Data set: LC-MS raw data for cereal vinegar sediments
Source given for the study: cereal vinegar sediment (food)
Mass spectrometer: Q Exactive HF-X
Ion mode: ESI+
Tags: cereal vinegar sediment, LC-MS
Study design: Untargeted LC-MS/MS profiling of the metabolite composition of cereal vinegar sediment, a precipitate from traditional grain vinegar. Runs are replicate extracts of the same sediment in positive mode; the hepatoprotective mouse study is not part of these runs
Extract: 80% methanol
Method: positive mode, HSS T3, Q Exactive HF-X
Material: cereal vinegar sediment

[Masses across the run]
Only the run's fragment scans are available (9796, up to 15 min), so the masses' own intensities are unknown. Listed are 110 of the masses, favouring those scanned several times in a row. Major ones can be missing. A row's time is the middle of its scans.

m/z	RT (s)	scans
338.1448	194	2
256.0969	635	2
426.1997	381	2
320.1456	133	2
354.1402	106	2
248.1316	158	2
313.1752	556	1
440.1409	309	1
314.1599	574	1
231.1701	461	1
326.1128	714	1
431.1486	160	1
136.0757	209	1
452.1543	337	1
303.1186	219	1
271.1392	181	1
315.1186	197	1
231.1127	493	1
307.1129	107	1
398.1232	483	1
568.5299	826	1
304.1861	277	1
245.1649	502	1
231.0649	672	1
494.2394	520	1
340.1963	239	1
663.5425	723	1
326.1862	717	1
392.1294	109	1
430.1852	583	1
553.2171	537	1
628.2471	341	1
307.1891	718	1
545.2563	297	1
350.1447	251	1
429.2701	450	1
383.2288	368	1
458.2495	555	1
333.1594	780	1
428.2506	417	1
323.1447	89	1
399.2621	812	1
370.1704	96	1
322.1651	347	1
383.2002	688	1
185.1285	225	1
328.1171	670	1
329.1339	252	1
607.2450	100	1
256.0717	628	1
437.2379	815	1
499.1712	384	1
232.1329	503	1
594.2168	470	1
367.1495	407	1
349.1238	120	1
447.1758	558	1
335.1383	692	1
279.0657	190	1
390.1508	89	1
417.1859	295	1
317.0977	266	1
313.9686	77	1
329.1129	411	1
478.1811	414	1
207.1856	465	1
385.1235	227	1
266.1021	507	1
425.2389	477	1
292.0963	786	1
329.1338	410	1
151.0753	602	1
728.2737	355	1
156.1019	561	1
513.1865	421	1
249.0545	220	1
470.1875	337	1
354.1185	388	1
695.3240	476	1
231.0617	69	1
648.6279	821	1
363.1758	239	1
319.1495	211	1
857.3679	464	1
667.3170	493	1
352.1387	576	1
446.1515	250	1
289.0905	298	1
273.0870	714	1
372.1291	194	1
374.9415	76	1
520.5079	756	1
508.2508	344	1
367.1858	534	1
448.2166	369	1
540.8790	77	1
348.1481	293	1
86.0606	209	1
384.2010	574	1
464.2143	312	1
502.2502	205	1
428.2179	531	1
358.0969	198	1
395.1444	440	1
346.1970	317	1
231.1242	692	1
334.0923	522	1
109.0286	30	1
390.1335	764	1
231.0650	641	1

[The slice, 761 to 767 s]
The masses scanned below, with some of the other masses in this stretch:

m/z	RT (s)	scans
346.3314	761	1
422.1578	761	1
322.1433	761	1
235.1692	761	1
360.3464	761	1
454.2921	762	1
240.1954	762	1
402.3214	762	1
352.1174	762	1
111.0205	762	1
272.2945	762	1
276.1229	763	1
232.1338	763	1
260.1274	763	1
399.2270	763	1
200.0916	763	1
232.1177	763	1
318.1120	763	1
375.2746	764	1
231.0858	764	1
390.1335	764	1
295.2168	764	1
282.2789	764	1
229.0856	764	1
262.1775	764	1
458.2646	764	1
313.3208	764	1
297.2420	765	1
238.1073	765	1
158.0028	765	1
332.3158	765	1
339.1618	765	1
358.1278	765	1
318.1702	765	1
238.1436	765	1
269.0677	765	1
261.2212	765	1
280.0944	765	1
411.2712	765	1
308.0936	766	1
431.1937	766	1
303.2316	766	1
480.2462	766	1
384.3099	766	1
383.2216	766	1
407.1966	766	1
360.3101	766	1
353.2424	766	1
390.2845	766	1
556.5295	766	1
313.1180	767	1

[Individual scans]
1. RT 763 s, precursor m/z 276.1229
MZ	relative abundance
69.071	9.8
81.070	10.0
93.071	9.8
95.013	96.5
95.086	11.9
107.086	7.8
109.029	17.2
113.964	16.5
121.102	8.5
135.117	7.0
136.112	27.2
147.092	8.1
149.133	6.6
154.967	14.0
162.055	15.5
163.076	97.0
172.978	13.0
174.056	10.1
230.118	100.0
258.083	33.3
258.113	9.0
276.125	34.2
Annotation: Ion C15H18NO4+, likely [M+H]+ of C15H17NO4; structure open. (p = 0.86).
Peak assignments:
  276.125: precursor
  230.118: C14H16NO2+ (loss of CH2O2)
  174.056: C10H8NO2+ (loss of C5H10O2)
  163.076: C10H11O2+ (loss of C5H7NO2)
  162.055: C9H8NO2+ (loss of C6H10O2)
  136.112: C9H14N+ (loss of C6H4O4)
  135.117: C10H15+ (loss of C5H3NO4)
  121.102: C9H13+ (loss of C6H5NO4)
  109.029: C6H5O2+ (loss of C9H13NO2)
  107.086: C8H11+ (loss of C7H7NO4)
  95.086: C7H11+ (loss of C8H7NO4)
  95.013: C5H3O2+ (loss of C10H15NO2)
  93.071: C7H9+ (loss of C8H9NO4)
  81.070: C6H9+ (loss of C9H9NO4)
  69.071: C5H9+

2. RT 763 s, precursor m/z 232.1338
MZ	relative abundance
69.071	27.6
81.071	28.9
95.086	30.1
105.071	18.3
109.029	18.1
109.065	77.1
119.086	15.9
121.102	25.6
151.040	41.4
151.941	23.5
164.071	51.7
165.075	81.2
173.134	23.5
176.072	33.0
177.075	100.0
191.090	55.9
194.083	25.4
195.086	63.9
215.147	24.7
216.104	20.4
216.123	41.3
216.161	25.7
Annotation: Ion formula C14H18NO2+; adduct and structure open. A better scan would help confirm this. Some main peaks are unassigned, so the spectrum may be mixed.

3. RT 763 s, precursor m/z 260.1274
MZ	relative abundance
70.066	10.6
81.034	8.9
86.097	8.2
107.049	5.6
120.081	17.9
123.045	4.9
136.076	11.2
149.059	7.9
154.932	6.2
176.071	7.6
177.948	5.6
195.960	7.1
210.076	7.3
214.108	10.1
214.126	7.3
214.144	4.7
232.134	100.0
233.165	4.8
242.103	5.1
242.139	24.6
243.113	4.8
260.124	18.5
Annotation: Ion formula C15H18NO3+; adduct and structure open. (p = 0.99).
Peak assignments:
  232.134: C14H18NO2+ (loss of CO)
  176.071: C10H10NO2+ (loss of C5H8O)
  136.076: C8H10NO+ (loss of C7H8O2)
  123.045: C7H7O2+ (loss of C8H11NO)
  120.081: C8H10N+ (loss of C7H8O3)
  107.049: C7H7O+ (loss of C8H11NO2)
  86.097: C5H12N+ (loss of C10H6O3)
  81.034: C5H5O+ (loss of C10H13NO2)
  70.066: C4H8N+ (loss of C11H10O3)

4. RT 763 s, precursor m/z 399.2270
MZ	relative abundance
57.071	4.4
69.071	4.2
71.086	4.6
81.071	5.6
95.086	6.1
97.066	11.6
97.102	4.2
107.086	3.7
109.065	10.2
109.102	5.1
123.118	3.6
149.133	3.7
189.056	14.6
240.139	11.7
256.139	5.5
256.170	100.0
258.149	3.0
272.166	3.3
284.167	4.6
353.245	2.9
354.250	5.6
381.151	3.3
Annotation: Fragments with one fitting formula: 109.102 C8H13+, 109.065 C7H9O+, 97.066 C6H9O+, 95.086 C7H11+, 81.071 C6H9+. Candidate ion formulas, none certain: C23H31N2O4+, score 0.37. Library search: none.

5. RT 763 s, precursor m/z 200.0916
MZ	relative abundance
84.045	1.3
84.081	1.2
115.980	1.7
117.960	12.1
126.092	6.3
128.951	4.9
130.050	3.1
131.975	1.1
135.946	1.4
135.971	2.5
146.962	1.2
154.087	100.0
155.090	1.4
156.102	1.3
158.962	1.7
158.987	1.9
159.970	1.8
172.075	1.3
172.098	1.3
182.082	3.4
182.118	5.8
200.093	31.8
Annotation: Ion formula C9H14NO4+; adduct and structure open. (p = 0.99).
Peak assignments:
  200.093: precursor
  154.087: C8H12NO2+ (loss of CH2O2)
  126.092: C7H12NO+ (loss of C2H2O3)

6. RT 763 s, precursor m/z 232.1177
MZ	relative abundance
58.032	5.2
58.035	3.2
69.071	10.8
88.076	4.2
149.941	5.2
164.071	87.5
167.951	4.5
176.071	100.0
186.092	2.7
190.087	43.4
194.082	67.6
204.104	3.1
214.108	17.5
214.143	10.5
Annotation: Best ion formula, uncertain: C10H18NO5+.

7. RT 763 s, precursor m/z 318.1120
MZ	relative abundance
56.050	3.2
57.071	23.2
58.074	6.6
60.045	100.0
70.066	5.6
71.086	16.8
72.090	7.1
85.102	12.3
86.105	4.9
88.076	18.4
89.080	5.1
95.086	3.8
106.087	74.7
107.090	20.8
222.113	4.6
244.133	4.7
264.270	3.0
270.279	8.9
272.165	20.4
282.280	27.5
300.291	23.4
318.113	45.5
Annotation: Candidate ion formulas, none certain: C20H16NO3+, score 0.58. If C20H16NO3+: peaks explained: 70.066 C4H8N+, 60.045 C2H6NO+. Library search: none.

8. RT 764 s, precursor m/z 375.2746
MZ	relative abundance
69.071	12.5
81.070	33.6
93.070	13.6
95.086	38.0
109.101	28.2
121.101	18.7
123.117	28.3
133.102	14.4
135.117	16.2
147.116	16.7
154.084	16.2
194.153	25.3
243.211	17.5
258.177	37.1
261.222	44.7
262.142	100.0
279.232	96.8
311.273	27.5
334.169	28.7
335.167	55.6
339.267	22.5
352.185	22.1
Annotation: Ion C20H39O6+, likely [M+H]+ of C20H38O6; structure open. (p = 0.96).
Peak assignments:
  279.232: C18H31O2+
  261.222: C18H29O+
  135.117: C10H15+
  133.102: C10H13+
  123.117: C9H15+
  121.101: C9H13+
  109.101: C8H13+
  95.086: C7H11+
  93.070: C7H9+
  81.070: C6H9+
  69.071: C5H9+

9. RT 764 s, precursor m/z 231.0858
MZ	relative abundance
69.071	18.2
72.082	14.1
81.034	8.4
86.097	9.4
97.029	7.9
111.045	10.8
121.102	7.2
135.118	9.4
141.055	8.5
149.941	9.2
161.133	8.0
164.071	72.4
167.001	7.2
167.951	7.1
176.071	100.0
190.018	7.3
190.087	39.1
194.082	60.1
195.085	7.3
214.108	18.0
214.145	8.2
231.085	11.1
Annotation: Fragments with one fitting formula: 141.055 C7H9O3+, 111.045 C6H7O2+, 97.029 C5H5O2+, 81.034 C5H5O+, 72.082 C4H10N+, 69.071 C5H9+. No confident formula. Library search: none.

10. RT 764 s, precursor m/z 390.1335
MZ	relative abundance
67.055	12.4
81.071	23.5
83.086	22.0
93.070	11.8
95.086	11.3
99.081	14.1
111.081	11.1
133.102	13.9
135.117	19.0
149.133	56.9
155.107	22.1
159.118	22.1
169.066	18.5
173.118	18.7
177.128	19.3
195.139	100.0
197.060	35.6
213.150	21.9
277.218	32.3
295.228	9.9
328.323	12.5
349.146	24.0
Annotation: Candidate ion formulas, none certain: C23H20NO5+, score 0.72. If C23H20NO5+: peaks explained: 197.060 C13H9O2+, 169.066 C12H9O+, 133.102 C10H13+, 111.081 C7H11O+, 99.081 C6H11O+, 95.086 C7H11+, 93.070 C7H9+, 83.086 C6H11+, 81.071 C6H9+, 67.055 C5H7+. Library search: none.

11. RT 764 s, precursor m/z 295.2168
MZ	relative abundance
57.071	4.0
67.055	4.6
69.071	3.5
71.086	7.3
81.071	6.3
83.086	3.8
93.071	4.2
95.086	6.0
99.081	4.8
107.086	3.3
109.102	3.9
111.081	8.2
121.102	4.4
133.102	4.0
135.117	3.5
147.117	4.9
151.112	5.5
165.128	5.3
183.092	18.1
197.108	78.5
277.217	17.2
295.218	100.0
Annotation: Fragments with one fitting formula: 147.117 C11H15+, 133.102 C10H13+, 121.102 C9H13+, 95.086 C7H11+, 93.071 C7H9+, 81.071 C6H9+, 71.086 C5H11+, 67.055 C5H7+, 57.071 C4H9+. Candidate ion formulas, none certain: C20H27N2+, score 0.35. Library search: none.

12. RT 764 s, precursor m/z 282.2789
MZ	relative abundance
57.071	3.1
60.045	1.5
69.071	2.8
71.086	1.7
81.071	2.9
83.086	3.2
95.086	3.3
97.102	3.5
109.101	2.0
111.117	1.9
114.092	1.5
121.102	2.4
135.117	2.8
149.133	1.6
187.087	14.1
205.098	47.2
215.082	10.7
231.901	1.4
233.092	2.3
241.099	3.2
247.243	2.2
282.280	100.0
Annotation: Ion formula C18H36NO+; adduct and structure open. May be an in-source fragment.

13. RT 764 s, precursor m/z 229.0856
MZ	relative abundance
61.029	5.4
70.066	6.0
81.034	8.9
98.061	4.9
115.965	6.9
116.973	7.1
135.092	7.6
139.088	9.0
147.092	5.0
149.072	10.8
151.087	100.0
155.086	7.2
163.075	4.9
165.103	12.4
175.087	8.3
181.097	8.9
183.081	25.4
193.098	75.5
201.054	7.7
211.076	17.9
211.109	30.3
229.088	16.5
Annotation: Best ion formula, uncertain: C14H13O3+.

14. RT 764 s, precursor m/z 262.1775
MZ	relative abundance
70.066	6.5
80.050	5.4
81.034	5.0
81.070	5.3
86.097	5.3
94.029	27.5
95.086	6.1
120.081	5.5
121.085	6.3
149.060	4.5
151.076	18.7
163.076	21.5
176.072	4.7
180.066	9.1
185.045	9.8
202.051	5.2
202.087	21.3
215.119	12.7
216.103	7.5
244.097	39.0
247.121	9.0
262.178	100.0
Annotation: Best ion formula, uncertain: C14H25NNaO2+. Another ion of the same compound would help confirm this.

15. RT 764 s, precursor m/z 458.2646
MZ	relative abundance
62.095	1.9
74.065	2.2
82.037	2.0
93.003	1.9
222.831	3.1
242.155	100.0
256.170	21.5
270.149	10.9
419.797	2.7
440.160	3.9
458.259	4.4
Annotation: Candidate ion formulas, none certain: C25H36N3O5+, score 0.58. The first would be C25H35N3O5 as [M+H]+. If C25H36N3O5+: fragment formulas: 270.149 C17H20NO2+, 256.170 C17H22NO+, 242.155 C16H20NO+. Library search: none.

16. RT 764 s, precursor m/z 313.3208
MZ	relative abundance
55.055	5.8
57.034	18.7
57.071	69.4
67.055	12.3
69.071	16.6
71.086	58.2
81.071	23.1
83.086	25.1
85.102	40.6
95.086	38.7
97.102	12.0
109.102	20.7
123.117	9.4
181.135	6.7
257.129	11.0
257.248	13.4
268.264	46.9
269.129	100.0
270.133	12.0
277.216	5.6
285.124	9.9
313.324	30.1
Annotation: Best ion formula, uncertain: C19H41N2O+. Another ion of the same compound would help confirm this. (p = 0.88).
Peak assignments:
  313.324: precursor
  268.264: C17H34NO+ (loss of C2H7N)
  123.117: C9H15+
  109.102: C8H13+
  97.102: C7H13+
  95.086: C7H11+
  85.102: C6H13+
  83.086: C6H11+
  81.071: C6H9+
  71.086: C5H11+
  69.071: C5H9+
  67.055: C5H7+
  57.071: C4H9+
  57.034: C3H5O+
  55.055: C4H7+

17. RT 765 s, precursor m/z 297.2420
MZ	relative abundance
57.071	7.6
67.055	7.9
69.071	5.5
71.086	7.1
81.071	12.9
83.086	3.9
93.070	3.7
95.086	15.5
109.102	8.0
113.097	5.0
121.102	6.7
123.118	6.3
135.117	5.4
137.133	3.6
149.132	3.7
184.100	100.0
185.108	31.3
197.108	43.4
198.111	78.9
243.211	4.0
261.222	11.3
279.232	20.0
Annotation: Ion formula C18H33O3+; adduct and structure open. Some main peaks are unassigned, so the spectrum may be mixed.

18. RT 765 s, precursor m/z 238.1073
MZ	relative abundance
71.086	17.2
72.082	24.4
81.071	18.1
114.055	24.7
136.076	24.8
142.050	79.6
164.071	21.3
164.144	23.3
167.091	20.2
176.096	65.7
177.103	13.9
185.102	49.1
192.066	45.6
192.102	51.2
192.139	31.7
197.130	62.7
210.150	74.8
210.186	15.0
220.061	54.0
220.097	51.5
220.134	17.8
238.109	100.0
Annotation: Ion formula C12H16NO4+; adduct and structure open. (p = 0.96).
Peak assignments:
  238.109: precursor
  220.097: C12H14NO3+ (loss of H2O)
  192.102: C11H14NO2+ (loss of CH2O2)
  192.066: C10H10NO3+ (loss of C2H6O)
  164.071: C9H10NO2+ (loss of C3H6O2)
  142.050: C6H8NO3+ (loss of C6H8O)
  136.076: C8H10NO+ (loss of C4H6O3)
  114.055: C5H8NO2+ (loss of C7H8O2)
  81.071: C6H9+ (loss of C6H7NO4)
  72.082: C4H10N+ (loss of C8H6O4)
  71.086: C5H11+ (loss of C7H5NO4)

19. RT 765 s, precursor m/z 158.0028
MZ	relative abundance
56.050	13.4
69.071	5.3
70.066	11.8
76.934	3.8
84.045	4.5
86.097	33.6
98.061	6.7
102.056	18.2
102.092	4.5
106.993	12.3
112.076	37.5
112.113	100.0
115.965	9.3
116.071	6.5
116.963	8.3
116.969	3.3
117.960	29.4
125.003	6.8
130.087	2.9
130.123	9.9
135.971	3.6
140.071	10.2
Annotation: No confident formula. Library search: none.

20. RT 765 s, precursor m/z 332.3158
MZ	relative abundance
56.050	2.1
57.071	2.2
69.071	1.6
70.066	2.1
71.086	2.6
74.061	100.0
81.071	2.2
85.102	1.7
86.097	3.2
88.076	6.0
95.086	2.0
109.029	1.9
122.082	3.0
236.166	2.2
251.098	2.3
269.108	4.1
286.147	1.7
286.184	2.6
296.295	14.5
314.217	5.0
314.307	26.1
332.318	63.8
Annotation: Best ion formula, uncertain: C19H42NO3+. (p = 0.61).
Peak assignments:
  332.318: precursor
  314.307: C19H40NO2+ (loss of H2O)
  296.295: C19H38NO+ (loss of 2 H2O)
  88.076: C4H10NO+
  74.061: C3H8NO+

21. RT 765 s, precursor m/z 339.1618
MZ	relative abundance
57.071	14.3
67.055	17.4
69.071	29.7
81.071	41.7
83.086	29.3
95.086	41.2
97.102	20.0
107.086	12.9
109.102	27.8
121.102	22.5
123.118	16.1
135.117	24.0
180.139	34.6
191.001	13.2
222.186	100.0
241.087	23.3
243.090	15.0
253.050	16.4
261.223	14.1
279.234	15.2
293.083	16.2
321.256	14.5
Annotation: Fragments with one fitting formula: 135.117 C10H15+, 123.118 C9H15+, 121.102 C9H13+, 109.102 C8H13+, 107.086 C8H11+, 97.102 C7H13+, 95.086 C7H11+, 83.086 C6H11+, 81.071 C6H9+, 69.071 C5H9+, 67.055 C5H7+, 57.071 C4H9+. No confident formula. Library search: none.

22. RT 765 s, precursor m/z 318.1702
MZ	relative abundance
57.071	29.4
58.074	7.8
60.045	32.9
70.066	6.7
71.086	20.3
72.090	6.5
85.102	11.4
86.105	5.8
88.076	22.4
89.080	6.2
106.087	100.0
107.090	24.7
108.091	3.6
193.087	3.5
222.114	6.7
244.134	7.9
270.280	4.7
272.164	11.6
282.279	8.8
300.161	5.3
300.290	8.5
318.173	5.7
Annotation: Ion formula C18H24NO4+; adduct and structure open. (p = 0.97).
Peak assignments:
  318.173: precursor
  300.161: C18H22NO3+ (loss of H2O)
  244.134: C15H18NO2+ (loss of C3H6O2)
  222.114: C12H16NO3+ (loss of C6H8O)
  106.087: C4H12NO2+
  88.076: C4H10NO+
  85.102: C6H13+
  71.086: C5H11+
  70.066: C4H8N+
  60.045: C2H6NO+
  57.071: C4H9+

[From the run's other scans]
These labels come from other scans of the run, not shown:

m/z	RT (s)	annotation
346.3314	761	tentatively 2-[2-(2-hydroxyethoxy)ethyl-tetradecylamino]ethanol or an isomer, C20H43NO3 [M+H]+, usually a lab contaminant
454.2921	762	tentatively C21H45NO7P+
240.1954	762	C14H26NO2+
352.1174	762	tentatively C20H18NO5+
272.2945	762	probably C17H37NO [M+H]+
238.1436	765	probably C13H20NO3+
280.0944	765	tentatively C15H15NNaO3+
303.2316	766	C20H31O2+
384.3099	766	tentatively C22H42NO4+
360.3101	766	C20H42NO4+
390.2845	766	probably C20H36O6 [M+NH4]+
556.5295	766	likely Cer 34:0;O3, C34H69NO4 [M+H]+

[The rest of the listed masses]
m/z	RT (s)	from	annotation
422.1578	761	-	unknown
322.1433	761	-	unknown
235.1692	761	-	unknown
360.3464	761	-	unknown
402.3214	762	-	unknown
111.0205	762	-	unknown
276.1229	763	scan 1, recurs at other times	probably C15H17NO4 [M+H]+ (perhaps background, or a peak's tail)
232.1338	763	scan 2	probably C14H18NO2+ (the spectrum may be mixed)
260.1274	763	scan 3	C15H18NO3+
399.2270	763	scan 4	unknown
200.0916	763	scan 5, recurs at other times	C9H14NO4+ (perhaps background, or a peak's tail)
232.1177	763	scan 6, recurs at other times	tentatively C10H18NO5+ (perhaps background, or a peak's tail)
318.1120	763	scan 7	unknown
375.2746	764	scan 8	probably C20H38O6 [M+H]+
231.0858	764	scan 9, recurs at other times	unknown (perhaps background, or a peak's tail)
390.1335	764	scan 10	unknown
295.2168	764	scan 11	unknown
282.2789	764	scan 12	probably C18H36NO+
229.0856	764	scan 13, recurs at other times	tentatively C14H13O3+ (perhaps background, or a peak's tail)
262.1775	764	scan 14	tentatively C14H25NNaO2+
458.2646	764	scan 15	unknown
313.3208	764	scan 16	tentatively C19H41N2O+
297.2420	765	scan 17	probably C18H33O3+ (the spectrum may be mixed)
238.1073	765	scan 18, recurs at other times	C12H16NO4+ (perhaps background, or a peak's tail)
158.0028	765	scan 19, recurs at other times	unknown (perhaps background, or a peak's tail)
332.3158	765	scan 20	tentatively C19H42NO3+
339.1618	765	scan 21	unknown
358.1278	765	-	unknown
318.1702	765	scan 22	C18H24NO4+
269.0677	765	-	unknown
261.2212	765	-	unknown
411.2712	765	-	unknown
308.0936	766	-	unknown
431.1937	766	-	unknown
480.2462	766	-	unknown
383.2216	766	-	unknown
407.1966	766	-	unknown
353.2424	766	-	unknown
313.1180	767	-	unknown